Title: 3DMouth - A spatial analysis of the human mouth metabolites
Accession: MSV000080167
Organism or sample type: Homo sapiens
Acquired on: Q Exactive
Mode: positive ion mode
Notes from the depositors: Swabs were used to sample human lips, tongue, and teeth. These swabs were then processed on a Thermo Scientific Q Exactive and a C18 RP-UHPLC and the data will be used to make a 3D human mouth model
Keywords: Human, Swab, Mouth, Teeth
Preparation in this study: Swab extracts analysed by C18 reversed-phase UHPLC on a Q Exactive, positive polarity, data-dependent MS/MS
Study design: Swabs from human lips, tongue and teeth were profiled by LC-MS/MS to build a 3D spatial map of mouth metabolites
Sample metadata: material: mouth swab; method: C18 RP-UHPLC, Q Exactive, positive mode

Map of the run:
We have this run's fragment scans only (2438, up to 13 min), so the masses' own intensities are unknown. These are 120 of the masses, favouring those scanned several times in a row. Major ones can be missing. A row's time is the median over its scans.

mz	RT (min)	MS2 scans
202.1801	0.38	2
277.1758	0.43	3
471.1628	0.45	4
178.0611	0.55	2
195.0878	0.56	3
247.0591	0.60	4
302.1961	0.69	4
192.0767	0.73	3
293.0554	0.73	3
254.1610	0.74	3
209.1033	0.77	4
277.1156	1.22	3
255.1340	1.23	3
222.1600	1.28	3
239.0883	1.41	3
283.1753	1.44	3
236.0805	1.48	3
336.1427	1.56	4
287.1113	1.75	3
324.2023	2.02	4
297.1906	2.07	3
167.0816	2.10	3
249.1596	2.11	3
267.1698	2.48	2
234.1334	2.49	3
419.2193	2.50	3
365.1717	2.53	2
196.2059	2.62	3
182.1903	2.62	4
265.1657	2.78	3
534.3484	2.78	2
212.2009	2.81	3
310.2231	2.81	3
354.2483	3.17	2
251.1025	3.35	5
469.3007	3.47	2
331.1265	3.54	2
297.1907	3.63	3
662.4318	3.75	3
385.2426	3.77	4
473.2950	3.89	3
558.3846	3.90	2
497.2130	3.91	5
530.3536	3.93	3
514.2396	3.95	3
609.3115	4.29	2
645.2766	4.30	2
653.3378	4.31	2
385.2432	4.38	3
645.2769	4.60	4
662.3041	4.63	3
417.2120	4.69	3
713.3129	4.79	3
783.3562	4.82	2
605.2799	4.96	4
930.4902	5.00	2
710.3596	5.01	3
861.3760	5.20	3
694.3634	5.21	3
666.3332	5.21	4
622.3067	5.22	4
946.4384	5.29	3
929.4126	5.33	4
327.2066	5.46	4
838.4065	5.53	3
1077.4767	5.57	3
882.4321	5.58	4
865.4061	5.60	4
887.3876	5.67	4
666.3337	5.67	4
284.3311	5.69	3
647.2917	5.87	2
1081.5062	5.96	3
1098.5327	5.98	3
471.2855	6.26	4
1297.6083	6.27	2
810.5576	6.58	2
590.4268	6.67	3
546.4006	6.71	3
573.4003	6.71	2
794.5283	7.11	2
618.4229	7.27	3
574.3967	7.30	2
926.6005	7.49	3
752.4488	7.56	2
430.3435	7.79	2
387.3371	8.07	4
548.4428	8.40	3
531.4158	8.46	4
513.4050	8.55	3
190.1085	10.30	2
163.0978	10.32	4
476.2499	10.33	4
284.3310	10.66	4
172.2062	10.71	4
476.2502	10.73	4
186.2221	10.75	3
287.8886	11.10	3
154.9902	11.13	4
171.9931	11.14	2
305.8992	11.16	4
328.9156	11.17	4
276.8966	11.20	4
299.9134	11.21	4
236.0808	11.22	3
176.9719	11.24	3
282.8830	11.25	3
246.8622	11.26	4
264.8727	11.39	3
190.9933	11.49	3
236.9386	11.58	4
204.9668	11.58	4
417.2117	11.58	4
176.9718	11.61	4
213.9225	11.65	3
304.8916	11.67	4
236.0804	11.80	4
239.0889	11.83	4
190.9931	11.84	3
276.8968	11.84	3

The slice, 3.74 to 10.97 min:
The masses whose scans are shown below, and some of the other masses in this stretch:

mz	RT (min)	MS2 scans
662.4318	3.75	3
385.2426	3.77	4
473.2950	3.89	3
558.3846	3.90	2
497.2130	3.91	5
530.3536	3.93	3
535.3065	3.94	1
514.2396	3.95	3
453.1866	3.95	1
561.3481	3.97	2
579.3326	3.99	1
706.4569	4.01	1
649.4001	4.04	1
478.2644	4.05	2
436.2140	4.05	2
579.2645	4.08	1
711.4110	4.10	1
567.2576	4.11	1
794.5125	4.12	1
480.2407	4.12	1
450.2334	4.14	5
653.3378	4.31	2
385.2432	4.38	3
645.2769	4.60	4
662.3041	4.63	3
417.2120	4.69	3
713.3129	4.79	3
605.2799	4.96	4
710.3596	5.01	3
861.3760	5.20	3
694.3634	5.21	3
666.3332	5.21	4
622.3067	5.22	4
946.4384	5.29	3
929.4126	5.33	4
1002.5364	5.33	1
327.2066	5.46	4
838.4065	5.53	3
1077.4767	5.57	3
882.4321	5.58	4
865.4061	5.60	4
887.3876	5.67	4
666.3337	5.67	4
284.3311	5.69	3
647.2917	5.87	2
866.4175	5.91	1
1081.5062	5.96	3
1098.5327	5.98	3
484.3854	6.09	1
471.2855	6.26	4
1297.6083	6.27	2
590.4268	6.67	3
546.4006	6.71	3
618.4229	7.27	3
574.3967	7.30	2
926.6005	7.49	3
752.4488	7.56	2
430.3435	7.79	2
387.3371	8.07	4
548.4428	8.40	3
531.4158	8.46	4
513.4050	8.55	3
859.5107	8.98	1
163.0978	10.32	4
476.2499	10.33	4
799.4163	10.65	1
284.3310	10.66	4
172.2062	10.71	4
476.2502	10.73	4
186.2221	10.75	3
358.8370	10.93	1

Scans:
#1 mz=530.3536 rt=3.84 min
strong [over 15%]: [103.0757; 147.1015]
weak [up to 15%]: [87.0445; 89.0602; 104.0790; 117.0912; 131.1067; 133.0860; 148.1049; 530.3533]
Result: Tentatively C=CCOCCOCCOCCOCCOCCOCCOCCOCCOCCOCCOC (C24H48O11, [M+NH4]+). (p = 0.55). Likely class: Organooxygen compounds.
Ranked candidates for C24H48O11 [M+NH4]+: C=CCOCCOCCOCCOCCOCCOCCOCCOCCOCCOCCOC: 0.55; C=COCCCOCCOCCOCCOCCOCCOCCOCCOCCOCCOC: 0.03; other: 0.42
Peaks: 87.0445 C4H7O2+; 89.0602 C4H9O2+; 103.0757 C5H11O2+; 117.0912 C6H13O2+; 147.1015 C7H15O3+; 530.3533 precursor

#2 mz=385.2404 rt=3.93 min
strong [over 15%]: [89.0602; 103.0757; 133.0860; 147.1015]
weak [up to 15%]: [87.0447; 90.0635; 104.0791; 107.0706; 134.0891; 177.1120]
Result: Tentatively COCCOCCOCCOCCOCCOCCOCCOCCO (C17H36O9, [M+H]+). (p = 0.53). Likely class: Organooxygen compounds.
Ranked candidates for C17H36O9 [M+H]+: COCCOCCOCCOCCOCCOCCOCCOCCO: 0.53; other: 0.47
Peaks: 87.0447 C4H7O2+; 89.0602 C4H9O2+; 103.0757 C5H11O2+; 147.1015 C7H15O3+; 177.1120 C8H17O4+

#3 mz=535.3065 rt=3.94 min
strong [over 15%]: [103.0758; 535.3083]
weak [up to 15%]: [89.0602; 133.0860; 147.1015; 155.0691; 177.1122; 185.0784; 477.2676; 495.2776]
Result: Appears at about the same time as scan 1, and together they fit one molecule, C24H48O11, as [M+NH4]+ there and [M+Na]+ here. The ion is then C24H48NaO11+.
Peaks: 89.0602 C4H9O2+; 103.0758 C5H11O2+; 147.1015 C7H15O3+; 177.1122 C8H17O4+; 185.0784 C7H14NaO4+; 495.2776 C21H44NaO11+ (C3H4 lost); 535.3083 precursor

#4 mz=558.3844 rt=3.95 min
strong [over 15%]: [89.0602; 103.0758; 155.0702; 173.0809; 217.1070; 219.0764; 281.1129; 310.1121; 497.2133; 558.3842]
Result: Best ion formula, uncertain: C26H56NO11+. (p = 0.88).
Peaks: 89.0602 C4H9O2+; 103.0758 C5H11O2+; 558.3842 precursor

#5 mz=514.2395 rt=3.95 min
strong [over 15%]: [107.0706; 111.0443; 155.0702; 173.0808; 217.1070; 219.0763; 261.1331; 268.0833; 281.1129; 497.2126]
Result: Best ion formula, uncertain: C23H36N3O10+. (p = 0.53).
Peaks: 107.0706 C4H11O3+; 111.0443 C6H7O2+; 219.0763 C11H11N2O3+; 268.0833 C12H14NO6+; 281.1129 C13H17N2O5+; 497.2126 C23H33N2O10+ (NH3 lost)

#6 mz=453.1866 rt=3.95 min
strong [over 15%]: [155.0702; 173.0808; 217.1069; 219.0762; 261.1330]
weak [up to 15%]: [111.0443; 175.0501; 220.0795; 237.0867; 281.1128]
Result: Ranked ion formulas (unconfirmed): C25H29N2O4S+ 0.39.

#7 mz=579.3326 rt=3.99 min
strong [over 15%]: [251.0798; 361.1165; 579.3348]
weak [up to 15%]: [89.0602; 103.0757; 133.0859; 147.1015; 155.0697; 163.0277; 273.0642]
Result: Best ion formula, uncertain: C26H52NaO12+. (p = 0.53).
Ranked candidates for C26H52O12 [M+Na]+: C=CCOCCOCCOCCOCCOCCOCCOCCOCCOCCOCCOCCOC: 0.12; other: 0.88
Peaks: 89.0602 C4H9O2+; 103.0757 C5H11O2+; 147.1015 C7H15O3+; 251.0798 C9H15O8+; 273.0642 C11H13O8+; 579.3348 precursor

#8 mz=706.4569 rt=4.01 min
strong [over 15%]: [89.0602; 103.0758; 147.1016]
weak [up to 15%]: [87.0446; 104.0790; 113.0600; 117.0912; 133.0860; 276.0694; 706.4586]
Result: Best ion formula, uncertain: C32H68NO15+. (p = 0.78).
Peaks: 87.0446 C4H7O2+; 89.0602 C4H9O2+; 103.0758 C5H11O2+; 117.0912 C6H13O2+; 147.1016 C7H15O3+; 706.4586 precursor

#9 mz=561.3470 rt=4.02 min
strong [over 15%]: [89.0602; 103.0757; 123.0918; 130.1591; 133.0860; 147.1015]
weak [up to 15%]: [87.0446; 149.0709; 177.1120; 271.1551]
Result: Composition C25H53O13+; not identified further. (p = 0.93). Likely class: Organooxygen compounds. This scan alone may not settle the call.
Peaks: 87.0446 C4H7O2+; 89.0602 C4H9O2+; 103.0757 C5H11O2+; 147.1015 C7H15O3+; 177.1120 C8H17O4+; 271.1551 C14H23O5+

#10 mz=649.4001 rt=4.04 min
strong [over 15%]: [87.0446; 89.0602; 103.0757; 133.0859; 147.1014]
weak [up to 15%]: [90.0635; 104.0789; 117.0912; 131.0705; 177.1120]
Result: Tentatively COCCOCCOCCOCCOCCOCCOCCOCCOCCOCCOCCOCCOCCOCCO (C29H60O15, [M+H]+). (p = 0.56).
Ranked candidates for C29H60O15 [M+H]+: COCCOCCOCCOCCOCCOCCOCCOCCOCCOCCOCCOCCOCCOCCO: 0.56; other: 0.44
Peaks: 87.0446 C4H7O2+; 89.0602 C4H9O2+; 103.0757 C5H11O2+; 117.0912 C6H13O2+; 131.0705 C6H11O3+; 147.1014 C7H15O3+; 177.1120 C8H17O4+

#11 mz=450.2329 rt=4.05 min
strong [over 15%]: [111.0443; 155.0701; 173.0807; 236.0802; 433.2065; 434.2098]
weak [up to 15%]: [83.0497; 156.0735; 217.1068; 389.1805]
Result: Likely 1,4,7,14,17,20-hexaoxacyclohexacosane-8,13,21,26-tetrone, O=C1CCCCC(=O)OCCOCCOC(=O)CCCCC(=O)OCCOCCO1 (C20H32O10, [M+NH4]+). (p = 0.74). Likely class: Carboxylic acids and derivatives.
Ranked candidates for C20H32O10 [M+NH4]+: 1,4,7,14,17,20-hexaoxacyclohexacosane-8,13,21,26-tetrone, O=C1CCCCC(=O)OCCOCCOC(=O)CCCCC(=O)OCCOCCO1: 0.74; other: 0.26
Peaks: 83.0497 C5H7O+; 111.0443 C6H7O2+; 389.1805 C18H29O9+ (C2H7NO lost); 433.2065 C20H33O10+ (NH3 lost)

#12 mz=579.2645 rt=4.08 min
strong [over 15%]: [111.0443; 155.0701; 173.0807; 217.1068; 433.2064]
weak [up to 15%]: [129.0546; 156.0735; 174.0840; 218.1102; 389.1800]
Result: Ion C26H43O14+, likely [M+H]+ of C26H42O14; structure open. (p = 0.72).
Ranked candidates for C26H42O14 [M+H]+: O=C(O)CCCCC(=O)OCCOCCOC(=O)CCCCC(=O)OCCOCCOC(=O)CCCCC(=O)O (in silico): 0.18; other: 0.82
Peaks: 111.0443 C6H7O2+; 129.0546 C6H9O3+; 389.1800 C18H29O9+; 433.2064 C20H33O10+

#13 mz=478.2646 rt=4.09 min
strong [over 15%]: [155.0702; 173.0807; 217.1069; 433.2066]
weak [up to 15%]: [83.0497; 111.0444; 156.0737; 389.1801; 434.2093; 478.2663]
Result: Best ion formula, uncertain: C22H40NO10+. This scan alone may not settle the call. (p = 0.75).
Peaks: 83.0497 C5H7O+; 111.0444 C6H7O2+; 389.1801 C18H29O9+ (C4H11NO lost); 433.2066 C20H33O10+ (C2H7N lost); 478.2663 precursor

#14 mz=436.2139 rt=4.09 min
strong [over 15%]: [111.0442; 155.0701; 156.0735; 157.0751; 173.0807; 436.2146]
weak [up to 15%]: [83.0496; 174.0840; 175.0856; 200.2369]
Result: Likely magnesium adduct ion: MgC16H34N3O9+. (p = 0.76)

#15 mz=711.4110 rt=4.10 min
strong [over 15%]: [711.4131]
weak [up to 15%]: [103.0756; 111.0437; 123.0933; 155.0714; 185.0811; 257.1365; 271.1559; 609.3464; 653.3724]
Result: Ion C32H64NaO15+, likely [M+Na]+ of C32H64O15; structure open. (p = 0.83).
Ranked candidates for C32H64O15 [M+Na]+: C=CCOCCOCCOCCOCCOCCOCCOCCOCCOCCOCCOCCOCCOCCOCCOC: 0.22; other: 0.78
Peaks: 103.0756 C5H11O2+; 257.1365 C11H22NaO5+; 271.1559 C14H23O5+; 711.4131 precursor

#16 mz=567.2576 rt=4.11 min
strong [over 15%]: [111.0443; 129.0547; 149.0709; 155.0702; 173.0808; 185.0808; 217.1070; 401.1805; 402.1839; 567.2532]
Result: Ranked ion formulas (unconfirmed): C27H39N2O11+ 0.29.

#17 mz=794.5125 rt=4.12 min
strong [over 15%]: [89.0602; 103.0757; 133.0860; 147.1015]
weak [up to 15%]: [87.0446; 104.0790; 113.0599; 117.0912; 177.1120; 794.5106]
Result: Best ion formula, uncertain: C36H76NO17+. (p = 0.78).
Ranked candidates for C36H72O17 [M+NH4]+: C=CCOCCOCCOCCOCCOCCOCCOCCOCCOCCOCCOCCOCCOCCOCCOCCOCCOC: 0.39; C=COCCCOCCOCCOCCOCCOCCOCCOCCOCCOCCOCCOCCOCCOCCOCCOCCOC: 0.06; other: 0.55
Peaks: 87.0446 C4H7O2+; 89.0602 C4H9O2+; 103.0757 C5H11O2+; 113.0599 C6H9O2+; 117.0912 C6H13O2+; 147.1015 C7H15O3+; 177.1120 C8H17O4+; 794.5106 precursor

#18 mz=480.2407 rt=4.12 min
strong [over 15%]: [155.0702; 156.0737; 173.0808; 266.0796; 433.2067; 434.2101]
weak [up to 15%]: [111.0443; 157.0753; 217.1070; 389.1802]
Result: Best ion formula, uncertain: C21H38NO11+. (p = 0.60).
Peaks: 111.0443 C6H7O2+; 389.1802 C18H29O9+ (C3H9NO2 lost); 433.2067 C20H33O10+ (CH5NO lost)

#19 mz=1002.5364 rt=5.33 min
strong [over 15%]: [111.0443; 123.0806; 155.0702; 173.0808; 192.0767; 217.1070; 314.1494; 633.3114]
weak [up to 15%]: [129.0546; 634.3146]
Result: Best ion formula, uncertain: C60H76NO12+. Another ion of the same compound would help confirm this. (p = 0.73).
Peaks: 111.0443 C6H7O2+; 123.0806 C8H11O+; 129.0546 C6H9O3+; 633.3114 C37H45O9+

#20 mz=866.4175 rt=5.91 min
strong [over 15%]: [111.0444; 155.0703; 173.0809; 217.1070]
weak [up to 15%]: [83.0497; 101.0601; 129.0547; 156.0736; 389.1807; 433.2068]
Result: Best ion formula, uncertain: C40H65O20+. The selected precursor is its M+1 isotope peak. (p = 0.65)

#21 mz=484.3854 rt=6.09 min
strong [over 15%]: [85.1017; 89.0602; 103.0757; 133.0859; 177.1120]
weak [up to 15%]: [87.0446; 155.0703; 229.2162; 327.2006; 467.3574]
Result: Ion C24H54NO8+, likely [M+NH4]+ of C24H50O8; structure open. (p = 0.95). Likely class: Organooxygen compounds.
Ranked candidates for C24H50O8 [M+NH4]+: CCCCCCCCCCOCCOCCOCCOCCOCCOCCOCCO: 0.50; other: 0.50
Peaks: 85.1017 C6H13+; 87.0446 C4H7O2+; 89.0602 C4H9O2+; 103.0757 C5H11O2+; 177.1120 C8H17O4+; 229.2162 C14H29O2+; 327.2006 C14H31O8+; 467.3574 C24H51O8+ (NH3 lost)

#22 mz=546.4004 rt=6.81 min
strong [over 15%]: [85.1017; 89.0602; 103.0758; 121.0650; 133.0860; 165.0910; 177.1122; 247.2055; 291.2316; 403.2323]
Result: [M+NH4]+ of C29H52O8; a weak lead is CCCCCCCCCc1ccc(OCCOCCOCCOCCOCCOCCOCCO)cc1 or something close to it. (p = 0.52). Likely class: Benzene and substituted derivatives.
Ranked candidates for C29H52O8 [M+NH4]+: CCCCCCCCCc1ccc(OCCOCCOCCOCCOCCOCCOCCO)cc1: 0.22; CCCCCCC(C)(C)c1ccc(OCCOCCOCCOCCOCCOCCOCCO)cc1: 0.18; other: 0.60
Peaks: 85.1017 C6H13+; 103.0758 C5H11O2+; 121.0650 C8H9O+; 165.0910 C10H13O2+; 247.2055 C17H27O+; 291.2316 C19H31O2+; 403.2323 C20H35O8+

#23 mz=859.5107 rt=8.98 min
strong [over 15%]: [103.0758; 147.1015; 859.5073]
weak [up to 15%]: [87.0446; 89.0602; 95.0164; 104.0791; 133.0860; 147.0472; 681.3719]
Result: By mass alone: 89.0602 C4H9O2+, 87.0446 C4H7O2+.

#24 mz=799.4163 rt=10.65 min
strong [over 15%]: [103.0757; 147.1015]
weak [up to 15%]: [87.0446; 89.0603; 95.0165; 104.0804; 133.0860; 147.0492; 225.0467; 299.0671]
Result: By mass alone: 89.0603 C4H9O2+, 87.0446 C4H7O2+.

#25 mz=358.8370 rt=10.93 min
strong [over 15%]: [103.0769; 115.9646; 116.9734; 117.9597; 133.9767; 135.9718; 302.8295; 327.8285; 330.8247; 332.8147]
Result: Reads as inorganic or metal-containing ion. (p = 0.80)

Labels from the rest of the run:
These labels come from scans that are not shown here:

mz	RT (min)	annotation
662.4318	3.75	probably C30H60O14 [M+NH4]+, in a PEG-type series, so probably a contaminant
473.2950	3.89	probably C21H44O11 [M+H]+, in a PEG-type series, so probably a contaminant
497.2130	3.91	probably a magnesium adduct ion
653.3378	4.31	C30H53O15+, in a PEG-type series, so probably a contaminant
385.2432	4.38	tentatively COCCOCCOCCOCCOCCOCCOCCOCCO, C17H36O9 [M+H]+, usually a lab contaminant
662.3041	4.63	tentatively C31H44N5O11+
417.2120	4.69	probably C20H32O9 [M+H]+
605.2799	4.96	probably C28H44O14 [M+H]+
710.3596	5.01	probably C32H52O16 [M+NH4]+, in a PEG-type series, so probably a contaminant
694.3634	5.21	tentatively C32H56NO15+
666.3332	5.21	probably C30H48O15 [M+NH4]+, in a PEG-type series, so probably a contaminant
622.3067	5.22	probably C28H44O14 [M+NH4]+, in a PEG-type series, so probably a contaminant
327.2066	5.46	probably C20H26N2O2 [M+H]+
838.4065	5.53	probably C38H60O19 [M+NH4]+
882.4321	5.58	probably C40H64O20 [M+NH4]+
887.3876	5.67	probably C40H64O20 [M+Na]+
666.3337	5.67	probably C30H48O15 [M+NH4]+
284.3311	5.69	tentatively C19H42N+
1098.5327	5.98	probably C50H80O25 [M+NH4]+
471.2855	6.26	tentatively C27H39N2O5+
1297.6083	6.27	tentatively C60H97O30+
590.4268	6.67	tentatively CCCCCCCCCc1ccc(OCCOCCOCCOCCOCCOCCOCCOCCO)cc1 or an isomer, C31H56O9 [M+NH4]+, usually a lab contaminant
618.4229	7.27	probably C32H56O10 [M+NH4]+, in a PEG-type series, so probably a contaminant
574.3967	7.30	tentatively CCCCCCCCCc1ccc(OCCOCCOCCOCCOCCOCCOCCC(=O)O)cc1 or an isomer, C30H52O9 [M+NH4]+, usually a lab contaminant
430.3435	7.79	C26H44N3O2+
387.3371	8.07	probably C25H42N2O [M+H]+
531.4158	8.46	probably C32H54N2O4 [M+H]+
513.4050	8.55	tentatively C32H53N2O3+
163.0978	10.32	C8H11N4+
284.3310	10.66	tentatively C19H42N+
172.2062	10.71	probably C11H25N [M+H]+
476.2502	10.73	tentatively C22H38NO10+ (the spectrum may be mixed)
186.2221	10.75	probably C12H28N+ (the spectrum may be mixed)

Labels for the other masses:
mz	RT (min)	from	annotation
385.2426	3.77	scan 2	tentatively COCCOCCOCCOCCOCCOCCOCCOCCO, C17H36O9 [M+H]+, usually a lab contaminant
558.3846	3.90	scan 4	tentatively C26H56NO11+, in a PEG-type series, so probably a contaminant
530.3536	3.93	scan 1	tentatively C=CCOCCOCCOCCOCCOCCOCCOCCOCCOCCOCCOC, C24H48O11 [M+NH4]+, usually a lab contaminant
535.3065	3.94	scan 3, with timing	probably [M+Na]+ of the molecule that gives 530.3536 (tentatively C=CCOCCOCCOCCOCCOCCOCCOCCOCCOCCOCCOC), usually a lab contaminant
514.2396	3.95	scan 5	tentatively C23H36N3O10+
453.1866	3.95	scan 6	unknown
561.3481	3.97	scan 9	probably C25H53O13+, in a PEG-type series, so probably a contaminant
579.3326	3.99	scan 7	tentatively C26H52NaO12+
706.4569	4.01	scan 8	tentatively C32H68NO15+, in a PEG-type series, so probably a contaminant
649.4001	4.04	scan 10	tentatively COCCOCCOCCOCCOCCOCCOCCOCCOCCOCCOCCOCCOCCOCCO, C29H60O15 [M+H]+, usually a lab contaminant
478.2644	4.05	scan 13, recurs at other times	tentatively C22H40NO10+ (perhaps background, or a peak's tail)
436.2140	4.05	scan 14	probably a magnesium adduct ion
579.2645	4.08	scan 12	probably C26H42O14 [M+H]+
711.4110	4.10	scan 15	probably C32H64O15 [M+Na]+
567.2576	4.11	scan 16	unknown
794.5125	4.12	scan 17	tentatively C36H76NO17+, in a PEG-type series, so probably a contaminant
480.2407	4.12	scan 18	tentatively C21H38NO11+
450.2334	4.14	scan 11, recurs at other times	likely 1,4,7,14,17,20-hexaoxacyclohexacosane-8,13,21,26-tetrone, C20H32O10 [M+NH4]+, usually a lab contaminant (perhaps background, or a peak's tail)
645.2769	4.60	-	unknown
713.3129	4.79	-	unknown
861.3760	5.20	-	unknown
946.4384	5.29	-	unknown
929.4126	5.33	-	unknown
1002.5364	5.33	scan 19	tentatively C60H76NO12+
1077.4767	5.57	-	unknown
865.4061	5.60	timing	probably [M+H]+ of the molecule that gives 882.4321 (C40H64O20)
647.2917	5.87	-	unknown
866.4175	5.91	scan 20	perhaps an isotope peak of C40H65O20+
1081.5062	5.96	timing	probably [M+H]+ of the molecule that gives 1098.5327 (C50H80O25)
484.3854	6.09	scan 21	probably C24H50O8 [M+NH4]+
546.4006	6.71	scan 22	tentatively CCCCCCCCCc1ccc(OCCOCCOCCOCCOCCOCCOCCO)cc1 or an isomer, C29H52O8 [M+NH4]+, usually a lab contaminant
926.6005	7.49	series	likely an ethoxylated polymer, one of a series with steps of C2H4O
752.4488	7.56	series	likely an ethoxylated polymer, one of a series with steps of C2H4O
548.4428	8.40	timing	probably [M+NH4]+ of the molecule that gives 531.4158 (C32H54N2O4)
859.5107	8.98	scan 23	unknown
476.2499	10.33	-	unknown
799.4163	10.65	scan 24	unknown
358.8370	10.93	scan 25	probably an inorganic or metal-containing ion

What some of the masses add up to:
- At 3.93 min, 2 masses probably come from one molecule, tentatively C=CCOCCOCCOCCOCCOCCOCCOCCOCCOCCOCCOC (C24H48O11), usually a lab contaminant: 530.3536 [M+NH4]+ and 535.3065 [M+Na]+.
- At 5.58 min, 2 masses probably come from one molecule, C40H64O20: 882.4321 [M+NH4]+ and 865.4061 [M+H]+.
- At 5.98 min, 2 masses probably come from one molecule, C50H80O25: 1098.5327 [M+NH4]+ and 1081.5062 [M+H]+.
- At 8.46 min, 2 masses probably come from one molecule, C32H54N2O4: 531.4158 [M+H]+ and 548.4428 [M+NH4]+.